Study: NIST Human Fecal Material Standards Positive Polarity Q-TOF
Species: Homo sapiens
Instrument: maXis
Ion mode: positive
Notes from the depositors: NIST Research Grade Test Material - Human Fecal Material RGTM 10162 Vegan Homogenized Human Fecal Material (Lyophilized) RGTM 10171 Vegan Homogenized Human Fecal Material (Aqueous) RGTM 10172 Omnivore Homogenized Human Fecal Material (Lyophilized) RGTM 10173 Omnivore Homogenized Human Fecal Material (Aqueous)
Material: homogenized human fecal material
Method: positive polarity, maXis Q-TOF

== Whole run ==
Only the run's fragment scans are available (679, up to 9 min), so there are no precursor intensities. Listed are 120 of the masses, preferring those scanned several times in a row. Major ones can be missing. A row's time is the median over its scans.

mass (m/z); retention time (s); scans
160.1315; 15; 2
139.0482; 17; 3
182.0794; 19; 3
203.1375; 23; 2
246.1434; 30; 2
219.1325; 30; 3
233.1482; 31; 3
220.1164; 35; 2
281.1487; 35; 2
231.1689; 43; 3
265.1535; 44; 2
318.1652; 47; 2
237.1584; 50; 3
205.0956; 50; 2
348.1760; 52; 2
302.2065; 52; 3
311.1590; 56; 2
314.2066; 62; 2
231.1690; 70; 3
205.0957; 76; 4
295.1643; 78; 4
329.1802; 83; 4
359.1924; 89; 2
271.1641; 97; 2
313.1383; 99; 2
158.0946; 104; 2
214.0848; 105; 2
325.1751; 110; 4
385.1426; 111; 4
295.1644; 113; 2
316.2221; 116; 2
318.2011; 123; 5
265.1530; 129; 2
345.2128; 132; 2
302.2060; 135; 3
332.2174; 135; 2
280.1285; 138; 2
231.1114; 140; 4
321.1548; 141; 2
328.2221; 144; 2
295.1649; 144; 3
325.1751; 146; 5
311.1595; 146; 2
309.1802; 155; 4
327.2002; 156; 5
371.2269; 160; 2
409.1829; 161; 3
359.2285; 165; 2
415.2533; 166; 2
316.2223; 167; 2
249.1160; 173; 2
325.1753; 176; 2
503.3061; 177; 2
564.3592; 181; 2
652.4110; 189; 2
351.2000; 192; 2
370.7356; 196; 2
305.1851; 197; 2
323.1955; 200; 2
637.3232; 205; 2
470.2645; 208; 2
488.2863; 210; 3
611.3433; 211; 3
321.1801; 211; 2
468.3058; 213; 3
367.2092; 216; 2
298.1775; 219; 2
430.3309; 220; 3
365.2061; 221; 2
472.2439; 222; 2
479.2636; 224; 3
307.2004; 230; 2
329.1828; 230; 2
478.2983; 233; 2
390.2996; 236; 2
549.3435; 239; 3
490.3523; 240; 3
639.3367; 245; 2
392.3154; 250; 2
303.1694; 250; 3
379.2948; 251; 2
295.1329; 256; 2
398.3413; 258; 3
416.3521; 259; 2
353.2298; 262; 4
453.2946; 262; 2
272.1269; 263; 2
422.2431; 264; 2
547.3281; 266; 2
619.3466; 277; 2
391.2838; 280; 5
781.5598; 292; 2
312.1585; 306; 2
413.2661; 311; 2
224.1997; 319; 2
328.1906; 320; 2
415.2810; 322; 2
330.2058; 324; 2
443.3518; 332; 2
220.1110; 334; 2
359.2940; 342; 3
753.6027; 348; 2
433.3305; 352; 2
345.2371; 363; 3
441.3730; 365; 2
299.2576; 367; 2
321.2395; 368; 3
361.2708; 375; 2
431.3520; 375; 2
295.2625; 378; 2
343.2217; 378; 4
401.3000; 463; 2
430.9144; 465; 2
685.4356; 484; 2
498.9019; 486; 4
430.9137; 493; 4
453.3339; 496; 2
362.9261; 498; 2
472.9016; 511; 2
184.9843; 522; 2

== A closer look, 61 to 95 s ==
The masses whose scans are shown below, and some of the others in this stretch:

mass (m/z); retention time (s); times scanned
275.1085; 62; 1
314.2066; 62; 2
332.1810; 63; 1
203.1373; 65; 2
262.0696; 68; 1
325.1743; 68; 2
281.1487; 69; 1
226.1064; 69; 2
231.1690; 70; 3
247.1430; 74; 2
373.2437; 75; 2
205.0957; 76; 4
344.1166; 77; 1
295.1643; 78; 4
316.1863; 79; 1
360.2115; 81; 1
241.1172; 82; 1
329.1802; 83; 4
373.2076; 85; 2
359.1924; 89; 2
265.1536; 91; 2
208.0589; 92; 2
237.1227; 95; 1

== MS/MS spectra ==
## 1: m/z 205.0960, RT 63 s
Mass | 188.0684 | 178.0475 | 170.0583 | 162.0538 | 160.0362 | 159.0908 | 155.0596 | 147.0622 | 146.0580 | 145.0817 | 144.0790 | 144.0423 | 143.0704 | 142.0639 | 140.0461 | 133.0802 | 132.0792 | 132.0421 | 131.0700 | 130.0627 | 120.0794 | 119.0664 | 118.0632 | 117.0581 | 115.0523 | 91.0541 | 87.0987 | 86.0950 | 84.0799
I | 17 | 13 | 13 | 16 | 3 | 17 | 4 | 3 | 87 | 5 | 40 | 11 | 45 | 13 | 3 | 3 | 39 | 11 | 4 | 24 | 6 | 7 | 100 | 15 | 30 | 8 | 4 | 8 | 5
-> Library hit: Tryptophan; C11H12N2O2; [M+H]+; NC(Cc1c[nH]c2ccccc12)C(=O)O. Belongs to Indoles and derivatives.
Assigned peaks: 91.0541: C7H7+ | 115.0523: C9H7+ loss of C2H6N2O2 | 118.0632: C8H8N+ from *c1c[nH]c2ccccc12 | 130.0627: C9H8N+ indolylmethyl (quinolinium) | 132.0792: C9H10N+ from *Cc1c[nH]c2ccccc12 | 142.0639: C10H8N+ loss of CH5NO2 | 144.0790: C10H10N+ loss of CH3NO2 | 146.0580: C9H8NO+ loss of C2H5NO | 159.0908: C10H11N2+ tryptophan immonium | 170.0583: C11H8NO+ loss of H2O + NH3 | 188.0684: C11H10NO2+ loss of NH3

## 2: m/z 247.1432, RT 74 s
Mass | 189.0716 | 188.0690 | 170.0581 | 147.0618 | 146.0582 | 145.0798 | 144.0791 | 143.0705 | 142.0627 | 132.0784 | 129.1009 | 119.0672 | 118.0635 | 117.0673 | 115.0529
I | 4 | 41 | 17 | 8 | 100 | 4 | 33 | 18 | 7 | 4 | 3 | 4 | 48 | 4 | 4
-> The ion is C14H19N2O2+. (p = 1.00). Likely class: Carboxylic acids and derivatives.
Assigned peaks: 115.0529: C9H7+ | 117.0673: C9H9+ | 118.0635: C8H8N+ | 132.0784: C9H10N+ | 142.0627: C10H8N+ | 144.0791: C10H10N+ | 146.0582: C9H8NO+ | 170.0581: C11H8NO+ | 188.0690: C11H10NO2+ loss of C3H9N

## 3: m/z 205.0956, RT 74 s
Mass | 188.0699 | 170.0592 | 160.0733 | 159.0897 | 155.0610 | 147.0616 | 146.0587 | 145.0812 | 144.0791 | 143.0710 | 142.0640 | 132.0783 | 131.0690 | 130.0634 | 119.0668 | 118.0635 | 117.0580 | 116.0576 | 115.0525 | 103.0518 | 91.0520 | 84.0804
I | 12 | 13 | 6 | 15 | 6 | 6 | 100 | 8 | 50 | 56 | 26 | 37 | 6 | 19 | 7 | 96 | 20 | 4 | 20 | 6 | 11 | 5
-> [M+H]+, C11H12N2O2, NC(Cc1c[nH]c2ccccc12)C(=O)O, Tryptophan [level 2]. Belongs to Indoles and derivatives.
Assigned peaks: 91.0520: C7H7+ | 115.0525: C9H7+ loss of C2H6N2O2 | 118.0635: C8H8N+ from *c1c[nH]c2ccccc12 | 130.0634: C9H8N+ indolylmethyl (quinolinium) | 132.0783: C9H10N+ from *Cc1c[nH]c2ccccc12 | 142.0640: C10H8N+ loss of CH5NO2 | 144.0791: C10H10N+ loss of CH3NO2 | 146.0587: C9H8NO+ loss of C2H5NO | 159.0897: C10H11N2+ tryptophan immonium | 170.0592: C11H8NO+ loss of H2O + NH3 | 188.0699: C11H10NO2+ loss of NH3

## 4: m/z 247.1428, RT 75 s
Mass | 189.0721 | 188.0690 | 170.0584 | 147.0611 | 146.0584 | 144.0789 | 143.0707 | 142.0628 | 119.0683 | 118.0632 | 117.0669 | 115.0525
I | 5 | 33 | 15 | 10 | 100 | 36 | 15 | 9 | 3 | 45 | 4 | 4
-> The ion is C14H19N2O2+. (p = 1.00). Likely class: Carboxylic acids and derivatives.
Assigned peaks: 118.0632: C8H8N+ | 142.0628: C10H8N+ | 144.0789: C10H10N+ | 146.0584: C9H8NO+ | 170.0584: C11H8NO+ | 188.0690: C11H10NO2+ loss of C3H9N

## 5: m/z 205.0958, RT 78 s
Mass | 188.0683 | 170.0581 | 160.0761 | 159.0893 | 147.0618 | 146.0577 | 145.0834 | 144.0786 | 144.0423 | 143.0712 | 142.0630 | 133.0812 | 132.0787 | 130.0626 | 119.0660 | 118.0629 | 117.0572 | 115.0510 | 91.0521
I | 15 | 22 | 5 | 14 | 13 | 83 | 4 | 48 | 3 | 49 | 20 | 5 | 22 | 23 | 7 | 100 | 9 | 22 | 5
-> Neutral formula C11H12N2O2 ([M+H]+); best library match Tryptophan, SMILES O=C(O)C(N)Cc1c[nH]c2ccccc12. Compound class: Organoheterocyclic compounds / Indoles and derivatives.
Assigned peaks: 91.0521: C7H7+ | 118.0629: C8H8N+ from *c1c[nH]c2ccccc12 | 130.0626: C9H8N+ indolylmethyl (quinolinium) | 132.0787: C9H10N+ from *Cc1c[nH]c2ccccc12 | 142.0630: C10H8N+ loss of CH5NO2 | 144.0786: C10H10N+ loss of CH3NO2 | 146.0577: C9H8NO+ loss of C2H5NO | 159.0893: C10H11N2+ tryptophan immonium | 170.0581: C11H8NO+ loss of H2O + NH3 | 188.0683: C11H10NO2+ loss of NH3

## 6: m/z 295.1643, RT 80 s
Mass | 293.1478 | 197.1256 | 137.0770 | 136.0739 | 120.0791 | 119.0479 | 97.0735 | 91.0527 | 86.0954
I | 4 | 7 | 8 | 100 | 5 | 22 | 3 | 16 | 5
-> C15H22N2O4, [M+H]+: H-Tyr-Leu-OH or an isomer (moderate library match). CC(C)CC(NC(=O)C(N)Cc1ccc(O)cc1)C(=O)O The isomer H-Tyr-Ile-OH (CCC(C)C(NC(=O)C(N)Cc1ccc(O)cc1)C(=O)O) fits about as well. Class: Organic acids and derivatives / Carboxylic acids and derivatives.
Assigned peaks: 86.0954: C5H12N+ | 91.0527: C7H7+ | 119.0479: C8H7O+ | 120.0791: C8H10N+ | 136.0739: C8H10NO+

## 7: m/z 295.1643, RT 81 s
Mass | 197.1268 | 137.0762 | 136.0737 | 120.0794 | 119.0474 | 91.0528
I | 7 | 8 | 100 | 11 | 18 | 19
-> Level 3: C15H22N2O4 | [M+H]+ | H-Tyr-Leu-OH or isomer | CC(C)CC(NC(=O)C(N)Cc1ccc(O)cc1)C(=O)O Ambiguous: H-Tyr-Ile-OH (CCC(C)C(NC(=O)C(N)Cc1ccc(O)cc1)C(=O)O) fits too. Belongs to Organic acids and derivatives > Carboxylic acids and derivatives.
Assigned peaks: 91.0528: C7H7+ | 119.0474: C8H7O+ | 120.0794: C8H10N+ | 136.0737: C8H10NO+

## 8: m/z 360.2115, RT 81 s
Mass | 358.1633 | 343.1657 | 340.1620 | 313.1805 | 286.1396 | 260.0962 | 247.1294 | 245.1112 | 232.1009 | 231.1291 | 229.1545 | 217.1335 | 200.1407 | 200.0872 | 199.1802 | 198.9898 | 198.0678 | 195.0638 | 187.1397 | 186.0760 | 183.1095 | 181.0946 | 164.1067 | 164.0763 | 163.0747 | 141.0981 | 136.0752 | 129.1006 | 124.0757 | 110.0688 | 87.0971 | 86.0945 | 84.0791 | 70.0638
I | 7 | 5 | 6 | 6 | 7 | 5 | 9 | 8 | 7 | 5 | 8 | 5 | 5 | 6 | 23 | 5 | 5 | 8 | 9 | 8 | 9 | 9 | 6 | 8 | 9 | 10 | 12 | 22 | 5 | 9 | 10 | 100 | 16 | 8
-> C16H30N3O6+; most likely C16H29N3O6 as [M+H]+. No structure assigned. A better scan would help confirm this. (p = 0.90).
Assigned peaks: 70.0638: C4H8N+ | 84.0791: C5H10N+ | 86.0945: C5H12N+ | 110.0688: C5H8N3+ | 124.0757: C7H10NO+ | 129.1006: C6H13N2O+ | 136.0752: C8H10NO+ | 163.0747: C10H11O2+ | 164.1067: C10H14NO+ | 181.0946: C9H13N2O2+ | 183.1095: C9H15N2O2+ | 195.0638: C10H11O4+ | 200.0872: C4H14N3O6+ | 200.1407: C14H18N+ | 245.1112: C10H17N2O5+ | 247.1294: C15H19O3+
Ranked candidates for C16H29N3O6 [M+H]+: Leu-Glu-Val, CC(C)CC(N)C(=O)NC(CCC(=O)O)C(=O)NC(C(=O)O)C(C)C: 0.10 | Ile-Glu-Val, CCC(C)C(N)C(=O)NC(CCC(=O)O)C(=O)NC(C(=O)O)C(C)C: 0.05 | Leu-Leu-Asp, CC(C)CC(N)C(=O)NC(CC(C)C)C(=O)NC(CC(=O)O)C(=O)O: 0.03 | other: 0.82

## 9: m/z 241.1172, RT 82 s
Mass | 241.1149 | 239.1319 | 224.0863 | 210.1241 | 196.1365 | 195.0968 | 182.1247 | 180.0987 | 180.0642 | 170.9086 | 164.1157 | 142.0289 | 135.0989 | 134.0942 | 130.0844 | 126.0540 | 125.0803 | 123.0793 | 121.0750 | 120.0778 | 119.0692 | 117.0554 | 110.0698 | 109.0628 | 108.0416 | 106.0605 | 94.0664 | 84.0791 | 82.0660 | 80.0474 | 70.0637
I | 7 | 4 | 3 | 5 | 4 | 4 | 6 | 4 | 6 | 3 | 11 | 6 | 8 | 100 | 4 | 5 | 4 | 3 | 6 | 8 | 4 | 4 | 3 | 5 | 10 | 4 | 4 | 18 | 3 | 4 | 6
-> Best ion formula, uncertain: C11H17N2O4+. (p = 0.52).
Assigned peaks: 70.0637: C4H8N+ | 84.0791: C5H10N+ | 109.0628: C7H9O+ | 121.0750: C7H9N2+ | 126.0540: C6H8NO2+ | 134.0942: C9H12N+ | 180.0642: C9H10NO3+ loss of C2H7NO | 180.0987: C10H14NO2+ loss of CH3NO2 | 241.1149: C11H17N2O4+ (precursor)

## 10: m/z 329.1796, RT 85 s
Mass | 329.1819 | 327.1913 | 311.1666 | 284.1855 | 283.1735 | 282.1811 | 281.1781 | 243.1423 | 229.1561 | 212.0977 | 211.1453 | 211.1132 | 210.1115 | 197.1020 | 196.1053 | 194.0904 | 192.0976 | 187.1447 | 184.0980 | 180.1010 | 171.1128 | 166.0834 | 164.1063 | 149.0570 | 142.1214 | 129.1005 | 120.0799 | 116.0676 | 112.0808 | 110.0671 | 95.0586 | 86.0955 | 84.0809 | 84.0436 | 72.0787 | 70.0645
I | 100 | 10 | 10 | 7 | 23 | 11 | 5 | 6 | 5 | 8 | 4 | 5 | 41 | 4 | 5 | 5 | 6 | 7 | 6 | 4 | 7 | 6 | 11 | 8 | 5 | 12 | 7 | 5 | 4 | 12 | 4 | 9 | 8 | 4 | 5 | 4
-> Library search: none. No formula scored well. Neutral losses: H2O to 311.1666, CH2O2 to 283.1735. Small ions: 164.1063 C10H14NO+, 120.0799 C8H10N+, 86.0955 C5H12N+, 84.0809 C5H10N+, 84.0436 C4H6NO+, 72.0787 C4H10N+, 70.0645 C4H8N+. Commonly read as 120.0799 (phenylalanine immonium), 86.0955 (leucine or isoleucine immonium), 84.0809 (lysine or pipecolate immonium), though other structures fit.

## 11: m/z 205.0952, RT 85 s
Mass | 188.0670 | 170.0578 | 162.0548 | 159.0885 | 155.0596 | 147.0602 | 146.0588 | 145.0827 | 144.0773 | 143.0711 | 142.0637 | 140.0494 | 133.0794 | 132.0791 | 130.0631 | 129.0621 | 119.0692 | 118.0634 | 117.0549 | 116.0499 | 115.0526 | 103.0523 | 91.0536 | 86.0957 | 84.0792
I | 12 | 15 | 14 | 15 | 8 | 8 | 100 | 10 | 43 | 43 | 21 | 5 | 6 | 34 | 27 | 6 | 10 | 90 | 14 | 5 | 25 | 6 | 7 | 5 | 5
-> Putatively Tryptophan (C11H12N2O2, [M+H]+): NC(Cc1c[nH]c2ccccc12)C(=O)O. Compound class: Organoheterocyclic compounds / Indoles and derivatives.
Assigned peaks: 91.0536: C7H7+ | 115.0526: C9H7+ loss of C2H6N2O2 | 118.0634: C8H8N+ from *c1c[nH]c2ccccc12 | 130.0631: C9H8N+ indolylmethyl (quinolinium) | 132.0791: C9H10N+ from *Cc1c[nH]c2ccccc12 | 142.0637: C10H8N+ loss of CH5NO2 | 146.0588: C9H8NO+ loss of C2H5NO | 170.0578: C11H8NO+ loss of H2O + NH3 | 188.0670: C11H10NO2+ loss of NH3

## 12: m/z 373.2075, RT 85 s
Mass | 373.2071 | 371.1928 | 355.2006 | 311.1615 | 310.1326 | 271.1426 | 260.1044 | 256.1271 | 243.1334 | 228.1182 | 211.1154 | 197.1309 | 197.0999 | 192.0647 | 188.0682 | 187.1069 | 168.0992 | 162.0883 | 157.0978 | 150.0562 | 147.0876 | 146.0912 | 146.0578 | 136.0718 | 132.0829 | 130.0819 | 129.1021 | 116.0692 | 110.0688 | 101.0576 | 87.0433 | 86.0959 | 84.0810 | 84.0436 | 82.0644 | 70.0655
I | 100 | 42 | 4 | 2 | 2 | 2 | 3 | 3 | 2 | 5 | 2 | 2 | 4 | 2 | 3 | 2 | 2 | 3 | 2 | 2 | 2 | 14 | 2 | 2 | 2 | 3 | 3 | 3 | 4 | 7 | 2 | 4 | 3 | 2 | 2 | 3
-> The ion is C16H29N4O6+. A better scan would help confirm this.

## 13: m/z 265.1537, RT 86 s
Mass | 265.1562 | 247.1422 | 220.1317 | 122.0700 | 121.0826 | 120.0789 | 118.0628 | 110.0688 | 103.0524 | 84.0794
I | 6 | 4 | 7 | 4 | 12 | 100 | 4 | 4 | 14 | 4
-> The ion is C14H21N2O3+. (p = 1.00). Likely class: Carboxylic acids and derivatives.
Assigned peaks: 84.0794: C5H10N+ | 103.0524: C8H7+ | 120.0789: C8H10N+ | 220.1317: C13H18NO2+ loss of CH3NO

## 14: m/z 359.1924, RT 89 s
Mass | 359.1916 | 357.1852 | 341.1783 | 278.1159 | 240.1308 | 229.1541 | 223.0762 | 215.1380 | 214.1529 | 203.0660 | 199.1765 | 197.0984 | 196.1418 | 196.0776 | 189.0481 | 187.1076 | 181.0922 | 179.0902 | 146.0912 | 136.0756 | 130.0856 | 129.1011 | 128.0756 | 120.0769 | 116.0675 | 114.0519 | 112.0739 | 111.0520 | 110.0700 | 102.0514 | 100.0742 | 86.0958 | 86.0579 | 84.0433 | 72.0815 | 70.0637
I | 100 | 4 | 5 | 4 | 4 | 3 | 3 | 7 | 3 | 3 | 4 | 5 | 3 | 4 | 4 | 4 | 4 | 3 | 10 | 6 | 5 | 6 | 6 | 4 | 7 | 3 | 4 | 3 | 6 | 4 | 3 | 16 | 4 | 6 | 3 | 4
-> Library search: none. No formula scored well. Neutral losses: H2O to 341.1783. Small ions: 86.0958 C5H12N+, 86.0579 C4H8NO+, 84.0433 C4H6NO+, 70.0637 C4H8N+. Commonly read as 86.0958 (leucine or isoleucine immonium), 84.0433 (glutamate or glutamine fragment), 70.0637 (proline immonium), though other structures fit.

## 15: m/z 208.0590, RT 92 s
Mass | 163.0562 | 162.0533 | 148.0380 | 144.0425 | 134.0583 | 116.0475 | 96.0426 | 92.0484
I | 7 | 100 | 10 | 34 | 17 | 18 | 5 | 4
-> C10H10NO4+; most likely C10H9NO4 as [M+H]+. No structure assigned. (p = 1.00). Likely class: Indoles and derivatives.
Assigned peaks: 96.0426: C5H6NO+ | 116.0475: C8H6N+ loss of C2H4O4 | 134.0583: C8H8NO+ loss of C2H2O3 | 144.0425: C9H6NO+ loss of CH2O2 + H2O | 148.0380: C8H6NO2+ loss of C2H4O2 | 162.0533: C9H8NO2+ loss of CH2O2
Ranked candidates for C10H9NO4 [M+H]+: 2-(7-hydroxy-2-oxo-1,3-dihydroindol-3-yl)acetic acid, O=C(O)CC1C(=O)Nc2c(O)cccc21: 0.14 | 2-(6-hydroxy-2-oxo-1,3-dihydroindol-3-yl)acetic acid, O=C(O)CC1C(=O)Nc2cc(O)ccc21: 0.05 | 2-(5-hydroxy-2-oxo-1,3-dihydroindol-3-yl)acetic acid, O=C(O)CC1C(=O)Nc2ccc(O)cc21 (in silico): 0.03 | other: 0.78

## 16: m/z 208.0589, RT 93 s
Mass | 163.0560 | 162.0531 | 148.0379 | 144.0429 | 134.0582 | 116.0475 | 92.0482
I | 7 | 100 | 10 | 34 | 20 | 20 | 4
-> C10H10NO4+; most likely C10H9NO4 as [M+H]+. No structure assigned. (p = 1.00). Likely class: Indoles and derivatives.
Assigned peaks: 92.0482: C6H6N+ | 116.0475: C8H6N+ loss of C2H4O4 | 134.0582: C8H8NO+ loss of C2H2O3 | 144.0429: C9H6NO+ loss of CH2O2 + H2O | 148.0379: C8H6NO2+ loss of C2H4O2 | 162.0531: C9H8NO2+ loss of CH2O2
Ranked candidates for C10H9NO4 [M+H]+: 2-(7-hydroxy-2-oxo-1,3-dihydroindol-3-yl)acetic acid, O=C(O)CC1C(=O)Nc2c(O)cccc21: 0.14 | 2-(6-hydroxy-2-oxo-1,3-dihydroindol-3-yl)acetic acid, O=C(O)CC1C(=O)Nc2cc(O)ccc21: 0.05 | 2-(5-hydroxy-2-oxo-1,3-dihydroindol-3-yl)acetic acid, O=C(O)CC1C(=O)Nc2ccc(O)cc21 (in silico): 0.03 | other: 0.78

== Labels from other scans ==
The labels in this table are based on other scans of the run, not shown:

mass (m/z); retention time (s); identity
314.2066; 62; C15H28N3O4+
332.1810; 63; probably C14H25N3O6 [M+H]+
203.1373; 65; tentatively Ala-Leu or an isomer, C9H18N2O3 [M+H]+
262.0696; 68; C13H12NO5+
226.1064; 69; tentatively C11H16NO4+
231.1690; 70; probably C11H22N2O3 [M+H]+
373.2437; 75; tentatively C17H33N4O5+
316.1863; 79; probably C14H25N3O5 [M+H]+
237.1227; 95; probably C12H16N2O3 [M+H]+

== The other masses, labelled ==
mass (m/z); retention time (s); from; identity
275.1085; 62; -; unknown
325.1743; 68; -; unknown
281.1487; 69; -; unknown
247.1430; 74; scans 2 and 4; C14H19N2O2+
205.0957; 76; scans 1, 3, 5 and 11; putatively Tryptophan, C11H12N2O2 [M+H]+
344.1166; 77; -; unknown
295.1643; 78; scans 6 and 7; tentatively H-Tyr-Leu-OH or an isomer, C15H22N2O4 [M+H]+
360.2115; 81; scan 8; probably C16H29N3O6 [M+H]+
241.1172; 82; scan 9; tentatively C11H17N2O4+
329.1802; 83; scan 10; unknown
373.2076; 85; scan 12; probably C16H29N4O6+
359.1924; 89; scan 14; unknown
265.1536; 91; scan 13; C14H21N2O3+
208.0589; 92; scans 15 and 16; probably C10H9NO4 [M+H]+